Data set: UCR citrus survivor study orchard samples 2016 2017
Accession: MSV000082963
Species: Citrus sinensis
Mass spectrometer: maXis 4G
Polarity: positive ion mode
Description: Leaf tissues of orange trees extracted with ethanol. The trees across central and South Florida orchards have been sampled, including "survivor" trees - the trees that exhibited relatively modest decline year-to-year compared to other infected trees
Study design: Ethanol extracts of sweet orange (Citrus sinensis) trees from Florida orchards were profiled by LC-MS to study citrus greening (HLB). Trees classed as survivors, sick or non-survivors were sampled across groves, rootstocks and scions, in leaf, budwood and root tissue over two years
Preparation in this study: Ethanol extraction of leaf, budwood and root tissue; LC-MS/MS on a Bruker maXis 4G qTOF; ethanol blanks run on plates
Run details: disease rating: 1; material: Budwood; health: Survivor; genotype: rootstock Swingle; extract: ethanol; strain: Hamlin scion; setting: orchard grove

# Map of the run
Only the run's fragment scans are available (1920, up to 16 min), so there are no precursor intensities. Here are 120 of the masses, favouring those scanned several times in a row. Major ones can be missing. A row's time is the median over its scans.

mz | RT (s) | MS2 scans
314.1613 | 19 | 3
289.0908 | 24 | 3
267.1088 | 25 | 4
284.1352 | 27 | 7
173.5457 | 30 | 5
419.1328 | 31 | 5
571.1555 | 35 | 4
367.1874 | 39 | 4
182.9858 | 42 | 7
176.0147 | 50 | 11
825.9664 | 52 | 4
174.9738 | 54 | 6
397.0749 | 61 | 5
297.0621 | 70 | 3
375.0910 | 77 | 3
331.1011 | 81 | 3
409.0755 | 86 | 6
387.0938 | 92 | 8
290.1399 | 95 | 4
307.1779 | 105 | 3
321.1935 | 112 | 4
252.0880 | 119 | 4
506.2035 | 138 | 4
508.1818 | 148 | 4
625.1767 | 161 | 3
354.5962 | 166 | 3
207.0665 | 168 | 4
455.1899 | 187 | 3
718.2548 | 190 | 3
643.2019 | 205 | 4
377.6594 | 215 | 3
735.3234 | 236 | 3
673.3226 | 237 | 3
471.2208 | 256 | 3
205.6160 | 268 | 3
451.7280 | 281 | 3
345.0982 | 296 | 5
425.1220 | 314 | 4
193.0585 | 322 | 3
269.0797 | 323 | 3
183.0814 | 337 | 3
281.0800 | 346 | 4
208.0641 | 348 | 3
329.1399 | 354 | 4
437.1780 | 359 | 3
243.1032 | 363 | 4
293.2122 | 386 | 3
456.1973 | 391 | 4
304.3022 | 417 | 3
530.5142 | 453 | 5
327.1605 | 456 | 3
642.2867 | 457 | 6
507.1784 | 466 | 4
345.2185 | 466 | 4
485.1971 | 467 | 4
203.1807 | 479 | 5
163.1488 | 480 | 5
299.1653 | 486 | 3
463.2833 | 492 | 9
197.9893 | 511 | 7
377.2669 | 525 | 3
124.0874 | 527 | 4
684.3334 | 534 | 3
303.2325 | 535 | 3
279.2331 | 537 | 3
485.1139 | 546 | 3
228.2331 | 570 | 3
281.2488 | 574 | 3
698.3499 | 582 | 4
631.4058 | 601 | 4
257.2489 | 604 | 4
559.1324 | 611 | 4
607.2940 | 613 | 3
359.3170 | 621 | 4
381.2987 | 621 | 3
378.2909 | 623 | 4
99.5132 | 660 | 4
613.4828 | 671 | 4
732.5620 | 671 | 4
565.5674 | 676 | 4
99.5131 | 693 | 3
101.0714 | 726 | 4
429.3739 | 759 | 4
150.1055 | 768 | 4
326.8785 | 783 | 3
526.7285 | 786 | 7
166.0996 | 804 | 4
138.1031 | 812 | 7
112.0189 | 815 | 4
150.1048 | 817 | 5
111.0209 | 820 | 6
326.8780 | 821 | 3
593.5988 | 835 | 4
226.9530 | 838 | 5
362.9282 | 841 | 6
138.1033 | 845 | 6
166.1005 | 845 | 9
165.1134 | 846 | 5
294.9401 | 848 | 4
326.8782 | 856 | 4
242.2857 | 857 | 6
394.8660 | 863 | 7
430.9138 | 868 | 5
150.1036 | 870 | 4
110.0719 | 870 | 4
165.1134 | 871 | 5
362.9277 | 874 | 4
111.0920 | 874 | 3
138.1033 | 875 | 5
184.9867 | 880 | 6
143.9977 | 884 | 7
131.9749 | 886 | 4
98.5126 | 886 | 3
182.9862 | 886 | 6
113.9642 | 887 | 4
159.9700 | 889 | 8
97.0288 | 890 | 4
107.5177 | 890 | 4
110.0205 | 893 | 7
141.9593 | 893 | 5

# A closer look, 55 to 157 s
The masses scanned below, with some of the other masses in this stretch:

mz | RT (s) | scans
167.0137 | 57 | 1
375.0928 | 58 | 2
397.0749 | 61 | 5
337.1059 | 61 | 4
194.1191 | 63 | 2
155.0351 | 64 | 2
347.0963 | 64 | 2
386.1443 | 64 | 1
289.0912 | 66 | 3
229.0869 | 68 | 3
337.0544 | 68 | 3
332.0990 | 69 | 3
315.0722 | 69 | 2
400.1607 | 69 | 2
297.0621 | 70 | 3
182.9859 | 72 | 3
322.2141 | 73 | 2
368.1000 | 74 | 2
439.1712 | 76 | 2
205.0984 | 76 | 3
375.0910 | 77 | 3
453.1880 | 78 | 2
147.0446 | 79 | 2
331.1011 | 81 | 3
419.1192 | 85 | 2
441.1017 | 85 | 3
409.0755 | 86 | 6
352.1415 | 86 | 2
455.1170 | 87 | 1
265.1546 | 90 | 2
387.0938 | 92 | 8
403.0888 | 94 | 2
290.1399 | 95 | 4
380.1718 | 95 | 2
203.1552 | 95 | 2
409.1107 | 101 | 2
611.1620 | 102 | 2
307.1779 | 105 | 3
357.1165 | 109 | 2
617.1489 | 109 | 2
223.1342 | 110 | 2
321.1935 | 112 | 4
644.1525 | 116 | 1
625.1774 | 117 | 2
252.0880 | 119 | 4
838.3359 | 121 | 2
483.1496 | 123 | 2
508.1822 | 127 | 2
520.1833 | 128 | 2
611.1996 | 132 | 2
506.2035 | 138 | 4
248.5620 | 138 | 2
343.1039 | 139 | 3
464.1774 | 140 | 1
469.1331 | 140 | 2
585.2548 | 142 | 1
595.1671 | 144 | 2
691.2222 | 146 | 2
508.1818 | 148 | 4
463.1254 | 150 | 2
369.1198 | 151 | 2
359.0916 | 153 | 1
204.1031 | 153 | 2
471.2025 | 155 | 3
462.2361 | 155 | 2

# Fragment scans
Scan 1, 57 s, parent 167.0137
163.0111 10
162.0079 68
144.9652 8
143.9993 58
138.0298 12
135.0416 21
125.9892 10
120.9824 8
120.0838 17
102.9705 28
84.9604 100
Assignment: Reads as calcium adduct ion (CaC5H7N2O2+). Estimated probability 0.86.

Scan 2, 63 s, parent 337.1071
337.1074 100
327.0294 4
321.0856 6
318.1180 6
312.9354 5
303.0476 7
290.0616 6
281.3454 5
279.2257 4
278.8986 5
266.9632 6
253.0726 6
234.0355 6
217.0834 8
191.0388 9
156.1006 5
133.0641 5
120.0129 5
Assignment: Tentative composition C18H18NaO5+. This scan alone may not settle the call.

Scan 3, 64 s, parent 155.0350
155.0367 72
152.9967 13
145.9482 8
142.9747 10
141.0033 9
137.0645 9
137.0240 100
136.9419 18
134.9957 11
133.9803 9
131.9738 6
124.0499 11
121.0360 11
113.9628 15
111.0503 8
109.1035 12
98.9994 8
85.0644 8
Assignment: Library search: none. Tentative formulas, best first: C7H7O4+ 0.16. Neutral losses: H2O to 137.0240.

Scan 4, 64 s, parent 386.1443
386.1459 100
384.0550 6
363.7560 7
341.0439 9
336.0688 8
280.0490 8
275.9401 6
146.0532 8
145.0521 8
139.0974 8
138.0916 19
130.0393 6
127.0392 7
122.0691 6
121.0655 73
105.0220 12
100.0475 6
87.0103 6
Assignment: Ion C17H24NO9+, likely [M+H]+ of C17H23NO9; structure open. This scan alone may not settle the call. Estimated probability 0.84.
Ranked candidates for C17H23NO9 [M+H]+: NCCc1ccc(OC2OC(COC(=O)CC(=O)O)C(O)C(O)C2O)cc1 (in silico) 0.16 | not listed 0.84

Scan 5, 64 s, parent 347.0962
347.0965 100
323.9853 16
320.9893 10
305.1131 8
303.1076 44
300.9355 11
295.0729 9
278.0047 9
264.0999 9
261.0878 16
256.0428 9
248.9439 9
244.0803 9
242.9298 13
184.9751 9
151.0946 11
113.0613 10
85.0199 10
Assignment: Tentative composition C12H20NaO10+. This scan alone may not settle the call.

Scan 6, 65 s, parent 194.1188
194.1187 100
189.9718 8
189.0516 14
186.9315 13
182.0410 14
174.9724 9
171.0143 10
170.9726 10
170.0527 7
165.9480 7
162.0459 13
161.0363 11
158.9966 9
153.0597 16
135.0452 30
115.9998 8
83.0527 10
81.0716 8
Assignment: Tentative composition C11H16NO2+. This scan alone may not settle the call.

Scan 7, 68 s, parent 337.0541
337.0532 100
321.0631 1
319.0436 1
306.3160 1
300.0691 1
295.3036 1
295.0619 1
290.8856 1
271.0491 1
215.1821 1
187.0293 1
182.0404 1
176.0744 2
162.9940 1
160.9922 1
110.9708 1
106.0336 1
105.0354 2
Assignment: The ion is C13H14NaO9+. This ion alone may not settle the call.

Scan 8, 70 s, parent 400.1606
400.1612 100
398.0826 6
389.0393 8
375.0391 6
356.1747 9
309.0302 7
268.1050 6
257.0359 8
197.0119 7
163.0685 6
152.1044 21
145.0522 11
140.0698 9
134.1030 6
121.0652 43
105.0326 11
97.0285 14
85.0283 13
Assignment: Ion C18H26NO9+, likely [M+H]+ of C18H25NO9; structure open. Estimated probability 0.90. Likely class: Organooxygen compounds. This scan alone may not settle the call.
Ranked candidates for C18H25NO9 [M+H]+: CNCCc1ccc(OC2OC(COC(=O)CC(=O)O)C(O)C(O)C2O)cc1 (in silico) 0.20 | not listed 0.80

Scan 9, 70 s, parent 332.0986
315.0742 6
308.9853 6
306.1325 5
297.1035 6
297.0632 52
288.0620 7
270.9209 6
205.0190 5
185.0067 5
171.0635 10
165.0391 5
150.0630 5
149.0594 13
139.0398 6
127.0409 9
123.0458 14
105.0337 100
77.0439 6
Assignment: Ion C13H18NO9+, likely [M+NH4]+ of C13H14O9; structure open. This scan alone may not settle the call. Estimated probability 0.93.
Ranked candidates for C13H14O9 [M+NH4]+: 2-benzoyloxy-3,4,5-trihydroxyhexanedioic acid, O=C(OC(C(=O)O)C(O)C(O)C(O)C(=O)O)c1ccccc1 0.45 | O=C(OC(C(O)C(=O)O)C(O)C(O)C(=O)O)c1ccccc1 (in silico) 0.04 | not listed 0.51

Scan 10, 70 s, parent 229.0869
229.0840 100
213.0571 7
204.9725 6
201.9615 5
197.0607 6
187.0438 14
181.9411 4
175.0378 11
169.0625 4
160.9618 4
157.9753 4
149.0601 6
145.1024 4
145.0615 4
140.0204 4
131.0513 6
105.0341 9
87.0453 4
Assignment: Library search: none. No confident formula. Neutral losses: CH4O to 197.0607. Small ions: 145.1024 C11H13+, 87.0453 C4H7O2+.

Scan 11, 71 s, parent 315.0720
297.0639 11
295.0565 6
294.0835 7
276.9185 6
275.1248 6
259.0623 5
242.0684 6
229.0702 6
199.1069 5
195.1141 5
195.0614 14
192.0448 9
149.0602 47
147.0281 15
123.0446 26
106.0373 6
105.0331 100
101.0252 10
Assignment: Appears at about the same time as scan 9, and the two masses fit one molecule, C13H14O9, as [M+NH4]+ there and [M+H]+ here. From this scan alone: Tentative composition C14H11N4O5+. This scan alone may not settle the call. Estimated probability 0.68.

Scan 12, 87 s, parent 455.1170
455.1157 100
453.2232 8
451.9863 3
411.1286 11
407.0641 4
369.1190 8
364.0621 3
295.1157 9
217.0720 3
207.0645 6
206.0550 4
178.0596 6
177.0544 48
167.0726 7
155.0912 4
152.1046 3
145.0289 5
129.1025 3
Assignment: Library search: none. No confident formula. Neutral losses: CO2 to 411.1286, C3H2O3 to 369.1190.

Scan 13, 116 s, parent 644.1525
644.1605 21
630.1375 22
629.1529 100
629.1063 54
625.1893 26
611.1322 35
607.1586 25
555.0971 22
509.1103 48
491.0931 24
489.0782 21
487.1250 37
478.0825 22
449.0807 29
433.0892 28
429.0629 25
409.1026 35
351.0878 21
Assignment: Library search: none. No confident formula.

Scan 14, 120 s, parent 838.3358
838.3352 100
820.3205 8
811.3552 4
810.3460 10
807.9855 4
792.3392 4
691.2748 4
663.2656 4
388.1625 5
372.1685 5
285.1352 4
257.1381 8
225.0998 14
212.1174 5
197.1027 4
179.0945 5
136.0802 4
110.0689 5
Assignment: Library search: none. No confident formula. Neutral losses: H2O to 820.3205, CO to 810.3460.

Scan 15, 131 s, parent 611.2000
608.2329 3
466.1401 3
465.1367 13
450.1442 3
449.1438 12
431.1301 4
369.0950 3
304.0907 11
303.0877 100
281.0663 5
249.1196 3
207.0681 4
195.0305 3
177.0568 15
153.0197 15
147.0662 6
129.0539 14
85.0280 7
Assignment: Neohesperidin, COc1ccc(C2CC(=O)c3c(O)cc(OC4OC(CO)C(O)C(O)C4OC4OC(C)C(O)C(O)C4O)cc3O2)cc1O or a close isomer (C28H34O15, [M+H]+). Estimated probability 0.96. Likely class: Flavonoids.

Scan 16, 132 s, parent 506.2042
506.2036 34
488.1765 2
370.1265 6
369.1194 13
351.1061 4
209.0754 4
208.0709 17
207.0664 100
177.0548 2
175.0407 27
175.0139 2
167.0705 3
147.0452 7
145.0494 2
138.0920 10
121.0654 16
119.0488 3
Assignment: Fragment formulas: 369.1194 C17H21O9+, 207.0664 C11H11O4+, 175.0407 C10H7O3+, 147.0452 C9H7O2+, 138.0920 C8H12NO+, 121.0654 C8H9O+. Ion C25H32NO10+, likely [M+H]+ of C25H31NO10; structure open. Estimated probability 0.96.
Ranked candidates for C25H31NO10 [M+H]+: COc1cc(C=CC(=O)OCC2OC(Oc3ccc(CCN)cc3)C(O)C(O)C2O)cc(OC)c1O (in silico) 0.19 | not listed 0.81

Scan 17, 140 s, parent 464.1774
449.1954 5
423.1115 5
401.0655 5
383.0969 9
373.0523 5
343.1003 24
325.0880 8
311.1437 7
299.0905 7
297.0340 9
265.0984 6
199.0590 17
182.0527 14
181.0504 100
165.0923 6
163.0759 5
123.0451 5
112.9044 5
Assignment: Assigned product ions: 383.0969 C17H19O10+, 299.0905 C17H15O5+, 199.0590 C9H11O5+, 181.0504 C9H9O4+. [M+NH4]+ of C19H26O12; probably COc1cc(C(=O)OCC2OC(OC(C)(C)C(=O)O)C(O)C(O)C2O)cc(OC)c1O or a near isomer. Estimated probability 0.71.
Ranked candidates for C19H26O12 [M+NH4]+: COc1cc(C(=O)OCC2OC(OC(C)(C)C(=O)O)C(O)C(O)C2O)cc(OC)c1O 0.43 | not listed 0.57

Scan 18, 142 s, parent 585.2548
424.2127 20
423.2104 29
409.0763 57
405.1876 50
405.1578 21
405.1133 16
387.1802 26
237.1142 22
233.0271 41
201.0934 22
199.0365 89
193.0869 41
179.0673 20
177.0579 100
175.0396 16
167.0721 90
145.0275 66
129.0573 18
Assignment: Tentative composition C28H41O13+. This scan alone may not settle the call.

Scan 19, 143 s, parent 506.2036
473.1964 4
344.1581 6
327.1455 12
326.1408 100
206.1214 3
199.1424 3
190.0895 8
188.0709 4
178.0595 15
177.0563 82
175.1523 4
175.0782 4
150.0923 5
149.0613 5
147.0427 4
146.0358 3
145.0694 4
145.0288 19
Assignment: Ion C25H32NO10+, likely [M+H]+ of C25H31NO10; structure open. Estimated probability 0.96. Likely class: Fatty Acyls.

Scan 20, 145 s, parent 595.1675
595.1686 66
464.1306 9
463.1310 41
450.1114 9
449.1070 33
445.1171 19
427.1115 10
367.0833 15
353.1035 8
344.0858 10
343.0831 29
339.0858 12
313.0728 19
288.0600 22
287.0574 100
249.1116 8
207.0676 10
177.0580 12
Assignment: The ion is C27H31O15+. Estimated probability 1.00. Likely class: Flavonoids.

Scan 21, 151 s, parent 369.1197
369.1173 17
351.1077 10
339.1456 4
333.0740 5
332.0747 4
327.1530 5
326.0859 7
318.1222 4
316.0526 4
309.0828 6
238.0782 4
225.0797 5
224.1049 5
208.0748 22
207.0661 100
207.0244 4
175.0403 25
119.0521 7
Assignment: Ion C17H21O9+, likely [M+H]+ of C17H20O9; structure open. Estimated probability 0.91.

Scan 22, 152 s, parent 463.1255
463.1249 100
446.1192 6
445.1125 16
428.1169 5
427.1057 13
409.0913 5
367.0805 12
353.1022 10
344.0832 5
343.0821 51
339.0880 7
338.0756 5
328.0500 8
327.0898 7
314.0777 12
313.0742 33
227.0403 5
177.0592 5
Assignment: The ion is C22H23O11+. Estimated probability 1.00. Likely class: Flavonoids.

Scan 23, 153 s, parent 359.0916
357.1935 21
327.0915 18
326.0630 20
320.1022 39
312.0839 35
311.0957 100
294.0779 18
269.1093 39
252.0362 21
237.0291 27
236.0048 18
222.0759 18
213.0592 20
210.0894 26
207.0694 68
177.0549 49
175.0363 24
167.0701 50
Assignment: Tentative composition C20H16NaO5+. This ion alone may not settle the call.

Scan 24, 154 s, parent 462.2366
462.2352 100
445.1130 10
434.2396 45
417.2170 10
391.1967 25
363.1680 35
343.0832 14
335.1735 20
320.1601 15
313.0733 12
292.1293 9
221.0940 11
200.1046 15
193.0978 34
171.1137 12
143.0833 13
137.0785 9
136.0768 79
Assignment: Ion C22H32N5O6+, likely [M+H]+ of C22H31N5O6; structure open. Estimated probability 0.99. Likely class: Carboxylic acids and derivatives.

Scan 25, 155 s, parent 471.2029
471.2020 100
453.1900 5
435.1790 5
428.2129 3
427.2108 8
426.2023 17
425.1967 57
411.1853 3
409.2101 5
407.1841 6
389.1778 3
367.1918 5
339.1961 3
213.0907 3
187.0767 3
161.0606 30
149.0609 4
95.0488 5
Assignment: C26H30O8, [M+H]+: Limonin or an isomer (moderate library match). CC1(C)OC2CC(=O)OCC23C1CC(=O)C1(C)C3CCC2(C)C(c3ccoc3)OC(=O)C3OC321. (Prenol lipids)

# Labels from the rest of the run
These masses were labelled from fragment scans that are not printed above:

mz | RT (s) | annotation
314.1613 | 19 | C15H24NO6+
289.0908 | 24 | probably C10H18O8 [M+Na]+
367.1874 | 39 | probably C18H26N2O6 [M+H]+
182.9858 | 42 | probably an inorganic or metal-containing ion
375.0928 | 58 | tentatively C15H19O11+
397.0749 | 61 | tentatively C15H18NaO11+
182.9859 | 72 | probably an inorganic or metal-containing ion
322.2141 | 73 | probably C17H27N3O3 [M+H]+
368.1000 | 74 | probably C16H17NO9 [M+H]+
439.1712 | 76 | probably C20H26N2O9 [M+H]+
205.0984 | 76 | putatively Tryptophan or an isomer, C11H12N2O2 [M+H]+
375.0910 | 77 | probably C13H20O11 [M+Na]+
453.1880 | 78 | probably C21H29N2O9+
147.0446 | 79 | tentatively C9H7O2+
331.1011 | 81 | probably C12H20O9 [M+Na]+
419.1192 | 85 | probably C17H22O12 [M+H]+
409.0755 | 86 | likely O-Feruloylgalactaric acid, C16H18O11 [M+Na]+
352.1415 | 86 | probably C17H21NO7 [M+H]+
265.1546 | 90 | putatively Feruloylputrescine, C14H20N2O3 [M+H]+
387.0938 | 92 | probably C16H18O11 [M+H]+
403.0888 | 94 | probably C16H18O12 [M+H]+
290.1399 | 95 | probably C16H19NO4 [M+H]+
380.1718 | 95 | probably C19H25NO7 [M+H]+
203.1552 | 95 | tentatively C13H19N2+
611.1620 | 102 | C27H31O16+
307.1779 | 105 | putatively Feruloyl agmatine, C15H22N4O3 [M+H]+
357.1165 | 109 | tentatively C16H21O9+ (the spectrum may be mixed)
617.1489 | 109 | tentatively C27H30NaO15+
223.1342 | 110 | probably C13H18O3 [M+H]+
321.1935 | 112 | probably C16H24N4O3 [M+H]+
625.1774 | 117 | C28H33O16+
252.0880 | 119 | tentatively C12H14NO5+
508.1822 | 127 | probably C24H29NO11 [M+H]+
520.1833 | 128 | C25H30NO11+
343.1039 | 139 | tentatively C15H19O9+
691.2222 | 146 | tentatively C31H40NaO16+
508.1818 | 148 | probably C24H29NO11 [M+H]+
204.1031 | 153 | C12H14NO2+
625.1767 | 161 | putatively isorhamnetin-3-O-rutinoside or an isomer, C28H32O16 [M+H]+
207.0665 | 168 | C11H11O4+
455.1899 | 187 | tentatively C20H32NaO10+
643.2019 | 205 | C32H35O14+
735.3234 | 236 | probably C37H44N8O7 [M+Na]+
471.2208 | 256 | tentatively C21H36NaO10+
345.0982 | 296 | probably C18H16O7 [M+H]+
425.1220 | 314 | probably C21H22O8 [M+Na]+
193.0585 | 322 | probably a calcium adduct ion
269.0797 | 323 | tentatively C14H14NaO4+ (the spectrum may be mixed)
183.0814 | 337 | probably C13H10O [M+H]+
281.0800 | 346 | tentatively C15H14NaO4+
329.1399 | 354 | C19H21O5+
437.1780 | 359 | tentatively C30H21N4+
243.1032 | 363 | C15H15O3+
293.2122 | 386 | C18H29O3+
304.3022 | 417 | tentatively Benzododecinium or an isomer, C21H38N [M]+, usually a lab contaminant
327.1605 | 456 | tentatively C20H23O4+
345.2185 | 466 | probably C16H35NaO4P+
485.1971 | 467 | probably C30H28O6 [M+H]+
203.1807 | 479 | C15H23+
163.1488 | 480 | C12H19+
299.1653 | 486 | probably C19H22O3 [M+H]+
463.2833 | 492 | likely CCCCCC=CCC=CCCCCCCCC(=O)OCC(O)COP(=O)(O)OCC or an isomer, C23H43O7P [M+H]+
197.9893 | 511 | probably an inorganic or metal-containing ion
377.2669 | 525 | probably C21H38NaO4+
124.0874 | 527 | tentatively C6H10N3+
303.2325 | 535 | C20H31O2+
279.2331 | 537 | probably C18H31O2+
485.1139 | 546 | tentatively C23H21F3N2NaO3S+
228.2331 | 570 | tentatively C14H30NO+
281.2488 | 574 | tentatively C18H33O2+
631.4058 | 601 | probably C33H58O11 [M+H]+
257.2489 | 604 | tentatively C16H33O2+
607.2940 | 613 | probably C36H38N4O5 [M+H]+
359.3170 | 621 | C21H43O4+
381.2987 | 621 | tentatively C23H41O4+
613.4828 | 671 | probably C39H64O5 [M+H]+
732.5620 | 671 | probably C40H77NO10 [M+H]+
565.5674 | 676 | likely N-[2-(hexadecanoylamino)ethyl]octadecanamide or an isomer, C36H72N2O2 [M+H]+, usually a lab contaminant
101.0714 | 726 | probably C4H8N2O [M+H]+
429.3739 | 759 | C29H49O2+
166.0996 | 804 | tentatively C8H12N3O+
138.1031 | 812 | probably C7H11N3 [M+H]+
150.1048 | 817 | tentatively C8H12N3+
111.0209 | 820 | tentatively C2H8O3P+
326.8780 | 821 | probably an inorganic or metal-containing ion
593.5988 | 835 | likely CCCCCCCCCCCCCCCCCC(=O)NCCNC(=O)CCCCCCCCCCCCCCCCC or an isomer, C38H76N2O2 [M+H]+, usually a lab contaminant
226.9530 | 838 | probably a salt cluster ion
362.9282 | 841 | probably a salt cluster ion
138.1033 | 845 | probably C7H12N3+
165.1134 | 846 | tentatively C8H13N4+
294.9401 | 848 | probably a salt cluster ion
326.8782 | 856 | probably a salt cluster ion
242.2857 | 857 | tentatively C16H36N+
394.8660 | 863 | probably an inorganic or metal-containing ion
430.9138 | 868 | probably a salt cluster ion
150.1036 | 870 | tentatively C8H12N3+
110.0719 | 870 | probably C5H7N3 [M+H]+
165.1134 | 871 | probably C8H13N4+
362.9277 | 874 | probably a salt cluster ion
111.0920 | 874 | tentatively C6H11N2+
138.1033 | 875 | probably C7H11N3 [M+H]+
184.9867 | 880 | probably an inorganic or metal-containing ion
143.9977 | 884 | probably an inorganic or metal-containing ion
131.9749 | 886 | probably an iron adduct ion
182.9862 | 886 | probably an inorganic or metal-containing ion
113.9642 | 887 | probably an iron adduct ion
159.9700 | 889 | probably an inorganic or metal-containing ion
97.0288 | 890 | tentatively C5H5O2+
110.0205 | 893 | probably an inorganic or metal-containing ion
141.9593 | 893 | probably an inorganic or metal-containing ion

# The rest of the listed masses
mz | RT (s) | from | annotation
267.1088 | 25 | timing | probably [M+H]+ of the molecule that gives 289.0908 (C10H18O8)
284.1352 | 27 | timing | probably [M+NH4]+ of the molecule that gives 289.0908 (C10H18O8)
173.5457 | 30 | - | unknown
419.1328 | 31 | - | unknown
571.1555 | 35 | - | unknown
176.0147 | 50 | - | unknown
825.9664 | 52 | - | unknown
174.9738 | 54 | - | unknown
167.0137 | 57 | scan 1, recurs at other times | probably a calcium adduct ion (perhaps background, or a peak's tail)
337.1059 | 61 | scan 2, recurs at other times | tentatively C18H18NaO5+ (perhaps background, or a peak's tail)
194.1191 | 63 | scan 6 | tentatively C11H16NO2+
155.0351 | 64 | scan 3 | unknown
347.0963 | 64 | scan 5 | tentatively C12H20NaO10+
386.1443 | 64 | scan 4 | probably C17H23NO9 [M+H]+
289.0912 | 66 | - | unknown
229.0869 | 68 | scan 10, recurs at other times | unknown (perhaps background, or a peak's tail)
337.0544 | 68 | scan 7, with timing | probably [M+Na]+ of the molecule that gives 332.0990 (C13H14O9)
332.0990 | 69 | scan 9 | probably C13H14O9 [M+NH4]+
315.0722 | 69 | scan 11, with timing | tentatively C14H11N4O5+, though it may just be [M+H]+ of the molecule that gives 332.0990 (C13H14O9)
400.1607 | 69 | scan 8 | probably C18H25NO9 [M+H]+
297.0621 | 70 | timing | probably [M+H-H2O]+ of the molecule that gives 332.0990 (C13H14O9)
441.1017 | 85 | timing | probably [M+Na]+ of the molecule that gives 419.1192 (C17H22O12)
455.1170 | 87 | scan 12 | unknown
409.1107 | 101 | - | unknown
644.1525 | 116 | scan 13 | unknown
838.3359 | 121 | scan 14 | unknown
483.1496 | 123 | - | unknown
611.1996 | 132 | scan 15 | Neohesperidin or an isomer, C28H34O15 [M+H]+
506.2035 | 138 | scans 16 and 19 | probably C25H31NO10 [M+H]+
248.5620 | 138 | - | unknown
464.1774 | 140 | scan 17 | likely COc1cc(C(=O)OCC2OC(OC(C)(C)C(=O)O)C(O)C(O)C2O)cc(OC)c1O or an isomer, C19H26O12 [M+NH4]+
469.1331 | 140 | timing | probably [M+Na]+ of the molecule that gives 464.1774 (C19H26O12)
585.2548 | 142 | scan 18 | tentatively C28H41O13+
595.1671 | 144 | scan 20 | C27H31O15+
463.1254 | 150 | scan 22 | C22H23O11+
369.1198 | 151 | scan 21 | probably C17H20O9 [M+H]+
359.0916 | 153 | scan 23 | tentatively C20H16NaO5+
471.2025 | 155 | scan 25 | tentatively Limonin or an isomer, C26H30O8 [M+H]+
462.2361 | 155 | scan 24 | probably C22H31N5O6 [M+H]+
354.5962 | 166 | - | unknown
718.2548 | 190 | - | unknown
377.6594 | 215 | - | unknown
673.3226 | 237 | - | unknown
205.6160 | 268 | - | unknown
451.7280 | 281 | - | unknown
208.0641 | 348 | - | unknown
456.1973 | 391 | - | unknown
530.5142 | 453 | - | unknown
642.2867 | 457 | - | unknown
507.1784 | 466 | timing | probably [M+Na]+ of the molecule that gives 485.1971 (C30H28O6)
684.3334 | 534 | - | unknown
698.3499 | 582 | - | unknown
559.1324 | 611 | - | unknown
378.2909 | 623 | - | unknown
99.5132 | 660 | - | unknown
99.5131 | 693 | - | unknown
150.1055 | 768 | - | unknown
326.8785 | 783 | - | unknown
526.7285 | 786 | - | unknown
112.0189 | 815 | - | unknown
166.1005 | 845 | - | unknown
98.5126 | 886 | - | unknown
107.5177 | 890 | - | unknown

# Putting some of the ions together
- At 24 s, 3 masses probably come from one molecule, C10H18O8: 289.0908 [M+Na]+, 267.1088 [M+H]+ and 284.1352 [M+NH4]+.
- At 69 s, 3 masses probably come from one molecule, C13H14O9: 332.0990 [M+NH4]+, 337.0544 [M+Na]+ and 297.0621 [M+H-H2O]+.
- At 85 s, 2 masses probably come from one molecule, C17H22O12: 419.1192 [M+H]+ and 441.1017 [M+Na]+.
- At 140 s, 2 masses probably come from one molecule, likely COc1cc(C(=O)OCC2OC(OC(C)(C)C(=O)O)C(O)C(O)C2O)cc(OC)c1O or an isomer (C19H26O12): 464.1774 [M+NH4]+ and 469.1331 [M+Na]+.
- At 467 s, 2 masses probably come from one molecule, C30H28O6: 485.1971 [M+H]+ and 507.1784 [M+Na]+.